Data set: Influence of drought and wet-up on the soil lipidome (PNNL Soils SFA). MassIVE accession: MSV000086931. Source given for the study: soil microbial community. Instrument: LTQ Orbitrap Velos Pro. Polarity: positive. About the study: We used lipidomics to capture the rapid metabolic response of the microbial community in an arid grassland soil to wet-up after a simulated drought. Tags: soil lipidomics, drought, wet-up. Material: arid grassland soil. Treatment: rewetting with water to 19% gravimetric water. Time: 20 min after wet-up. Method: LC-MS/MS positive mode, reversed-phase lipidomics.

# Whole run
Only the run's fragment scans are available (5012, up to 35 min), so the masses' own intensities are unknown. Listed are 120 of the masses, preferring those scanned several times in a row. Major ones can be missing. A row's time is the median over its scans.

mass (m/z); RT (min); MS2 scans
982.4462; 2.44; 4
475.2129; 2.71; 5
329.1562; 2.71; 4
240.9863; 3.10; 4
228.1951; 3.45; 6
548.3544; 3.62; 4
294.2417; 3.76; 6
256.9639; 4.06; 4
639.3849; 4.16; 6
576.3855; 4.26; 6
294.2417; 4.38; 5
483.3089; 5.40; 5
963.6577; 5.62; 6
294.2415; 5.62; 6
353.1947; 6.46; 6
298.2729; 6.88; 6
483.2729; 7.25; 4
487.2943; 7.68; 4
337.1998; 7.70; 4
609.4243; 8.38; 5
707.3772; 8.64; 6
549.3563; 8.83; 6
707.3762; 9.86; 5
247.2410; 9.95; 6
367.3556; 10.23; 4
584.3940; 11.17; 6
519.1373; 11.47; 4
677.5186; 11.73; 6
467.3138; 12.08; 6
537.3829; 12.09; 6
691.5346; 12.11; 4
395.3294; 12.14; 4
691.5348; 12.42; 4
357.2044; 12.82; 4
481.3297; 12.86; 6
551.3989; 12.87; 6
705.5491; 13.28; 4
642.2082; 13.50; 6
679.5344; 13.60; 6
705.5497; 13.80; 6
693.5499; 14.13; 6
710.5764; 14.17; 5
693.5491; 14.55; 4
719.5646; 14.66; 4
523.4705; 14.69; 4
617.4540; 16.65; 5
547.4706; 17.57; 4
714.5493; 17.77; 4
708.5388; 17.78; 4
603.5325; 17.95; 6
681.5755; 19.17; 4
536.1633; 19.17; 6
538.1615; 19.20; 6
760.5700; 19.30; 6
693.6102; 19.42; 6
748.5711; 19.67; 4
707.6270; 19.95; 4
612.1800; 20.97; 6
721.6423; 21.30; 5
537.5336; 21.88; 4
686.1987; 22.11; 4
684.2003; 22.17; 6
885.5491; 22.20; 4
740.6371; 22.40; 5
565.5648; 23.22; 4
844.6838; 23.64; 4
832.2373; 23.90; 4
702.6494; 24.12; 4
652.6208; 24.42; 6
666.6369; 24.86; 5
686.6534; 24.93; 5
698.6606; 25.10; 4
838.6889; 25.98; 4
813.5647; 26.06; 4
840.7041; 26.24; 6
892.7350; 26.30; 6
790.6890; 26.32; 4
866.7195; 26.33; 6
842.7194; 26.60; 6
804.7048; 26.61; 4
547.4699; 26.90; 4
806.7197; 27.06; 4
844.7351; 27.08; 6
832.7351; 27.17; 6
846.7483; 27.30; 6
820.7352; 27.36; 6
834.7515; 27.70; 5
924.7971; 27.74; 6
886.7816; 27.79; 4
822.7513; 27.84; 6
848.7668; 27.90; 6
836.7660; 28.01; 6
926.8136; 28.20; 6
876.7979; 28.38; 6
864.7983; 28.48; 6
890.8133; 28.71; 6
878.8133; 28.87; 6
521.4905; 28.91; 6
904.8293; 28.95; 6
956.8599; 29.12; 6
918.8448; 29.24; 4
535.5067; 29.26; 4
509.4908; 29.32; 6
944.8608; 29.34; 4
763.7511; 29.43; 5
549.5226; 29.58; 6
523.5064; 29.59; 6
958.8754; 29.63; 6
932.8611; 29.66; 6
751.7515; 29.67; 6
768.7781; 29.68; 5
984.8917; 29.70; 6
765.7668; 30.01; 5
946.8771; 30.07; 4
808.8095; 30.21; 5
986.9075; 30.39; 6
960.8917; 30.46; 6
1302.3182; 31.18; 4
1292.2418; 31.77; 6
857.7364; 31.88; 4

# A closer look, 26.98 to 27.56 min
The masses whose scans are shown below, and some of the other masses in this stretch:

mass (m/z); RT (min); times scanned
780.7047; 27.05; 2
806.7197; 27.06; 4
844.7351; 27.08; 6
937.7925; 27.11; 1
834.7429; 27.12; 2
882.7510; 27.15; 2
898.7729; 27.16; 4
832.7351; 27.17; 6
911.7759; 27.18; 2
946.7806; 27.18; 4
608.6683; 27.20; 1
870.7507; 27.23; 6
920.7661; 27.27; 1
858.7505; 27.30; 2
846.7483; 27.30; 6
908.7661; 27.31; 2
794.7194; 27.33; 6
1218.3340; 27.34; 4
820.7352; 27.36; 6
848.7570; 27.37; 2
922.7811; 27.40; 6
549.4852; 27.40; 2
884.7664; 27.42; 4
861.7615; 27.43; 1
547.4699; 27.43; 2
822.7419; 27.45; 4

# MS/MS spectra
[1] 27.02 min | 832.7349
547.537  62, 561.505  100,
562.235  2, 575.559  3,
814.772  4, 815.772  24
Best ion formula, uncertain: C52H98NO6+. (p = 0.65).
Annotated peaks: 561.505 C33H69O6+

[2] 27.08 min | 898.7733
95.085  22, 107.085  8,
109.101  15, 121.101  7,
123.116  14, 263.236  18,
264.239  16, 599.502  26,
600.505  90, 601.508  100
Ion formula C57H102NO6+; adduct and structure open. The selected precursor is its M+2 isotope peak.

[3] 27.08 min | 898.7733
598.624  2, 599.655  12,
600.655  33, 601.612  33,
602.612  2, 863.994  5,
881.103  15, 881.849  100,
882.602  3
Best ion formula, uncertain: C57H102NO6+. The selected precursor is its M+2 isotope peak.

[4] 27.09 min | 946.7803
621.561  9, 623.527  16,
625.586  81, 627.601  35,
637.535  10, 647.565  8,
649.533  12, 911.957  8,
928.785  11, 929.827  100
Best ion formula, uncertain: C61H104NO6+.

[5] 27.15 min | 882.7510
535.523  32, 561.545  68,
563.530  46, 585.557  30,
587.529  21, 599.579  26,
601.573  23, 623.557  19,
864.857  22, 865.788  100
Ion formula C56H100NO6+; adduct and structure open.

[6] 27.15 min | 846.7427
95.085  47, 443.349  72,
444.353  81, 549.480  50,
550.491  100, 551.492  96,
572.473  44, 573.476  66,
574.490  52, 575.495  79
Best ion formula, uncertain: C53H98NO6+. The selected precursor is its M+2 isotope peak.

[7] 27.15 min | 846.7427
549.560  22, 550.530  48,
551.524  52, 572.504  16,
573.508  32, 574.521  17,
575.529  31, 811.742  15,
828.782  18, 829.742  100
Best ion formula, uncertain: C53H98NO6+. The selected precursor is its M+2 isotope peak.

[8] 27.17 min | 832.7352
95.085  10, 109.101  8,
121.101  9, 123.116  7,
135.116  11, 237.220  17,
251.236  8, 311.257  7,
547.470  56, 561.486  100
[M+NH4]+ of TG 49:3, C52H94O6 (rule-based lipid annotation).
Annotated peaks: 95.085 C7H11+ | 109.101 C8H13+ | 121.101 C9H13+ | 123.116 C9H15+ | 135.116 C10H15+ | 237.220 C16H29O+ | 251.236 C17H31O+ | 311.257 C19H35O3+ | 547.470 C35H63O4+ | 561.486 C36H65O4+

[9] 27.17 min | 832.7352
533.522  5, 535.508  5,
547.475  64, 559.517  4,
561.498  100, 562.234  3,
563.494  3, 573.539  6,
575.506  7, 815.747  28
Ion formula C52H98NO6+; adduct and structure open.

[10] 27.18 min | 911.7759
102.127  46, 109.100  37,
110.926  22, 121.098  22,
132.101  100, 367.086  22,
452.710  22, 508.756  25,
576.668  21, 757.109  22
Ion formula C57H103N2O6+; adduct and structure open. This ion alone may not settle the call.

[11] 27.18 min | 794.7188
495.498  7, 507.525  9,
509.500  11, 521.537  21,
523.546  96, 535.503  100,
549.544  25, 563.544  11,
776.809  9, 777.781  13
Ion formula C49H96NO6+; adduct and structure open. A better scan would help confirm this.

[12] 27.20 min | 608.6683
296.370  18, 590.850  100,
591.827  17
Best ion formula, uncertain: C41H86NO+.

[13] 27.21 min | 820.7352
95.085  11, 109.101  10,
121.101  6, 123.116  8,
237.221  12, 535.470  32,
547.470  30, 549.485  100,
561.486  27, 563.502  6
Lipid: TG 48:2 (C51H94O6, [M+NH4]+).
Annotated peaks: 95.085 C7H11+ | 109.101 C8H13+ | 121.101 C9H13+ | 123.116 C9H15+ | 237.221 C16H29O+ | 535.470 C34H63O4+ | 547.470 C35H63O4+ | 549.485 C35H65O4+ | 561.486 C36H65O4+ | 563.502 C36H67O4+

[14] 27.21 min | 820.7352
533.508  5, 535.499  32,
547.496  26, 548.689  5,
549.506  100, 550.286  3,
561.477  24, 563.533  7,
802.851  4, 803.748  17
Best ion formula, uncertain: C51H98NO6+.

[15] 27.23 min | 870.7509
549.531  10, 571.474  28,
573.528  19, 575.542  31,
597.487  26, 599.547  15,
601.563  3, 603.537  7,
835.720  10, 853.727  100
Ion formula C55H100NO6+; adduct and structure open. (p = 1.00). Likely class: Glycerolipids.
Annotated peaks: 575.542 C41H69N+• | 597.487 C39H65O4+ | 853.727 C55H97O6+ loss of NH3

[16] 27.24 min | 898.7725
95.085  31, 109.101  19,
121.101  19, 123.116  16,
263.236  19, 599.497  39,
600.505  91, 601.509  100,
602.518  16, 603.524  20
Ion formula C57H102NO6+; adduct and structure open. The selected precursor is its M+2 isotope peak.

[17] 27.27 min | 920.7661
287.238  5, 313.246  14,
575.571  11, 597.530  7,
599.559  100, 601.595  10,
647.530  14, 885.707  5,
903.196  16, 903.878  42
Best ion formula, uncertain: C59H102NO6+.

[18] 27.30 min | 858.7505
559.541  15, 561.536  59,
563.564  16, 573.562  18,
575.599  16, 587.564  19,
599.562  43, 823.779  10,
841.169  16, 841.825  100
Best ion formula, uncertain: C54H100NO6+.

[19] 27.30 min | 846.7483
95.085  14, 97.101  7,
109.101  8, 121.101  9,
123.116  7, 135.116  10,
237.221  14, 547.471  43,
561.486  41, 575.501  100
Level 3: TG 50:3 | C53H96O6 | [M+NH4]+.
Annotated peaks: 95.085 C7H11+ | 97.101 C7H13+ | 109.101 C8H13+ | 121.101 C9H13+ | 123.116 C9H15+ | 135.116 C10H15+ | 237.221 C16H29O+ | 547.471 C35H63O4+ | 561.486 C36H65O4+ | 575.501 C37H67O4+

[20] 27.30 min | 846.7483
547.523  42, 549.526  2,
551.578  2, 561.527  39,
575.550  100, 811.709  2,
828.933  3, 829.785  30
Ion formula C53H100NO6+; adduct and structure open. A better scan would help confirm this.

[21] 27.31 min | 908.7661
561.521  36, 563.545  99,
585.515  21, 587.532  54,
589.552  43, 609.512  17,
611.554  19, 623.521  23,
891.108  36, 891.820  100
Best ion formula, uncertain: C58H102NO6+.

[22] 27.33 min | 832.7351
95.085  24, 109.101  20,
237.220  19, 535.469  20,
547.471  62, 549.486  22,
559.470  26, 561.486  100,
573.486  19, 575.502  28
Lipid: TG 49:3 (C52H94O6, [M+NH4]+).
Annotated peaks: 95.085 C7H11+ | 109.101 C8H13+ | 237.220 C16H29O+ | 535.469 C34H63O4+ | 547.471 C35H63O4+ | 549.486 C35H65O4+ | 559.470 C36H63O4+ | 561.486 C36H65O4+ | 573.486 C37H65O4+ | 575.502 C37H67O4+

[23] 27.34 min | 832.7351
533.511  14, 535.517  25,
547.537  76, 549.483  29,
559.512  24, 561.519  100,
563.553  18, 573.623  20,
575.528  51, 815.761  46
Best ion formula, uncertain: C52H98NO6+.

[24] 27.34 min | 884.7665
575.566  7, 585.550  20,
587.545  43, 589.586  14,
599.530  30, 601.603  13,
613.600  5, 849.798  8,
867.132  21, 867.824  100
Best ion formula, uncertain: C56H102NO6+. Some main peaks are unassigned, so the spectrum may be mixed.

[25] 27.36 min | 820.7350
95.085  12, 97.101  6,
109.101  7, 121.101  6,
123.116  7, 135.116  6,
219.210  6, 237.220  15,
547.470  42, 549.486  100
Lipid: TG 48:2 (C51H94O6, [M+NH4]+).
Annotated peaks: 95.085 C7H11+ | 97.101 C7H13+ | 109.101 C8H13+ | 121.101 C9H13+ | 123.116 C9H15+ | 135.116 C10H15+ | 219.210 C16H27+ | 237.220 C16H29O+ | 547.470 C35H63O4+ | 549.486 C35H65O4+

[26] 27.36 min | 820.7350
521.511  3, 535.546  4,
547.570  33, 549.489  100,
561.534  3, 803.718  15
Best ion formula, uncertain: C51H98NO6+.

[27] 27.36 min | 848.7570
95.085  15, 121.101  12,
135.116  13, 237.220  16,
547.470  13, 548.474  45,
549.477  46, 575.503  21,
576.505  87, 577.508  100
Best ion formula, uncertain: C53H100NO6+. The selected precursor is its M+2 isotope peak.

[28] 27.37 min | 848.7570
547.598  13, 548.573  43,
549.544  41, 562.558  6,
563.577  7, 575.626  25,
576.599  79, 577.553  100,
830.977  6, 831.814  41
Best ion formula, uncertain: C53H100NO6+. The selected precursor is its M+2 isotope peak. (p = 0.58)

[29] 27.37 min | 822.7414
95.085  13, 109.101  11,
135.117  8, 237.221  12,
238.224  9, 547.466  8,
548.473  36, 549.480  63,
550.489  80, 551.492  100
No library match. No formula scored well. By mass alone: 135.117 C10H15+, 109.101 C8H13+, 95.085 C7H11+.

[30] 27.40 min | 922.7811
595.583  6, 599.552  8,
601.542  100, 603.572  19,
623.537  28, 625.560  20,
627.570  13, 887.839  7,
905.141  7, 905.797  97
Ion formula C59H104NO6+; adduct and structure open. (p = 0.91). Likely class: Glycerolipids.
Annotated peaks: 599.552 C44H71+ | 601.542 C39H71NO3+• | 603.572 C43H73N+• | 623.537 C42H71O3+ | 627.570 C42H75O3+

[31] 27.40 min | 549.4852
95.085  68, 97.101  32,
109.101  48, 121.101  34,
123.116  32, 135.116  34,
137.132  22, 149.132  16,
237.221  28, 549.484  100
Ion formula C35H65O4+; adduct and structure open. (p = 0.99). Likely class: Glycerolipids.
Annotated peaks: 95.085 C7H11+ | 97.101 C7H13+ | 109.101 C8H13+ | 121.101 C9H13+ | 123.116 C9H15+ | 135.116 C10H15+ | 137.132 C10H17+ | 149.132 C11H17+ | 237.221 C16H29O+ | 549.484 C35H65O4+ precursor

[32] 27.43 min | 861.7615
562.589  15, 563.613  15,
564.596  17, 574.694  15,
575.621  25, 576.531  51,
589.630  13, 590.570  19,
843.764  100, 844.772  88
Best ion formula, uncertain: C53H101N2O6+. This ion alone may not settle the call.

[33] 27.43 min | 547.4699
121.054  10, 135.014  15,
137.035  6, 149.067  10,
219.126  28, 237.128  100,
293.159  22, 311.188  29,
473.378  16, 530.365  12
Ion formula C35H63O4+; adduct and structure open. A better scan would help confirm this.

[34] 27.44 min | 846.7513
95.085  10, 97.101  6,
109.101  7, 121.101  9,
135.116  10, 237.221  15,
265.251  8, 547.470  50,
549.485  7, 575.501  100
Level 3: TG 50:3 | C53H96O6 | [M+NH4]+.
Annotated peaks: 95.085 C7H11+ | 97.101 C7H13+ | 109.101 C8H13+ | 121.101 C9H13+ | 135.116 C10H15+ | 237.221 C16H29O+ | 265.251 C18H33O+ | 547.470 C35H63O4+ | 549.485 C35H65O4+ | 575.501 C37H67O4+

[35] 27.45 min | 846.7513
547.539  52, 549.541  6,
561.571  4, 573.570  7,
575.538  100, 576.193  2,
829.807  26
Best ion formula, uncertain: C53H100NO6+.
Annotated peaks: 575.538 C38H71O3+

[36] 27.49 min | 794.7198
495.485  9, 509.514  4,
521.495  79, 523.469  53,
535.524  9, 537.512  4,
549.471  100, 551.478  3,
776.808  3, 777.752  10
Ion formula C49H96NO6+; adduct and structure open.

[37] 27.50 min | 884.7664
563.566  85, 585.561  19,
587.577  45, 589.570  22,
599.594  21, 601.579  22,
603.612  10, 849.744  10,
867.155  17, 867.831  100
Best ion formula, uncertain: C56H102NO6+.

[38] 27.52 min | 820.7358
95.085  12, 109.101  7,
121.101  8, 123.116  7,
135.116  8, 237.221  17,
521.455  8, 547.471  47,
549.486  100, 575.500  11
Lipid: TG 48:2 (C51H94O6, [M+NH4]+). Sum composition; the individual chains are not resolved.
Annotated peaks: 95.085 C7H11+ | 109.101 C8H13+ | 121.101 C9H13+ | 123.116 C9H15+ | 135.116 C10H15+ | 237.221 C16H29O+ | 521.455 C33H61O4+ | 547.471 C35H63O4+ | 549.486 C35H65O4+ | 575.500 C37H67O4+

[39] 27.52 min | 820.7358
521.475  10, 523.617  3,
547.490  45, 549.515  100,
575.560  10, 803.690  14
Best ion formula, uncertain: C51H98NO6+. A better scan would help confirm this.

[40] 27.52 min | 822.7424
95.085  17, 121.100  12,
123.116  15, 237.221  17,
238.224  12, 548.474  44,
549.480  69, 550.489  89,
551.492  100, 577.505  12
Best ion formula, uncertain: C51H98NO6+. The selected precursor is its M+2 isotope peak.

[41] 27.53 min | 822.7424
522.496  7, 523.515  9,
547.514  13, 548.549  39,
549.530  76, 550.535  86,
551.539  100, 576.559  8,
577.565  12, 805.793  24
Best ion formula, uncertain: C51H98NO6+. The selected precursor is its M+2 isotope peak.

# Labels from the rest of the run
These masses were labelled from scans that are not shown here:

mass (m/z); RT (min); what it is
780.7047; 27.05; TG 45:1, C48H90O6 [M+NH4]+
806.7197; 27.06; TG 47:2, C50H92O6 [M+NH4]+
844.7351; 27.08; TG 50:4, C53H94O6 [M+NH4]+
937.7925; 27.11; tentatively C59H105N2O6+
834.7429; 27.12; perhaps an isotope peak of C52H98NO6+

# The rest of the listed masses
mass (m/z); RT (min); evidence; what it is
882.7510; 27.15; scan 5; probably C56H100NO6+
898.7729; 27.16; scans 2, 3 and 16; perhaps an isotope peak of C57H102NO6+
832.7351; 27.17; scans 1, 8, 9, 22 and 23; TG 49:3, C52H94O6 [M+NH4]+
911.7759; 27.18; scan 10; probably C57H103N2O6+
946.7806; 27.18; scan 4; tentatively C61H104NO6+
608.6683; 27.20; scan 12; tentatively C41H86NO+
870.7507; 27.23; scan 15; C55H100NO6+
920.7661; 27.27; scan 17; tentatively C59H102NO6+
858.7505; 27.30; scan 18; tentatively C54H100NO6+
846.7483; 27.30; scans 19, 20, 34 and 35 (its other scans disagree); TG 50:3, C53H96O6 [M+NH4]+
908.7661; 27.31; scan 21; tentatively C58H102NO6+
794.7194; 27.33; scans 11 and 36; probably C49H96NO6+
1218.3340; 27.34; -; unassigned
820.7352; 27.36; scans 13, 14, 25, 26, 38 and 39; TG 48:2, C51H94O6 [M+NH4]+
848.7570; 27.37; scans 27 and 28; perhaps an isotope peak of C53H100NO6+
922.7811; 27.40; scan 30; C59H104NO6+
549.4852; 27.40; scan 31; C35H65O4+
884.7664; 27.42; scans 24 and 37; tentatively C56H102NO6+ (the spectrum may be mixed)
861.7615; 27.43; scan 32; tentatively C53H101N2O6+
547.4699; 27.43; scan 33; probably C35H63O4+
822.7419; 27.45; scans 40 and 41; perhaps an isotope peak of C51H98NO6+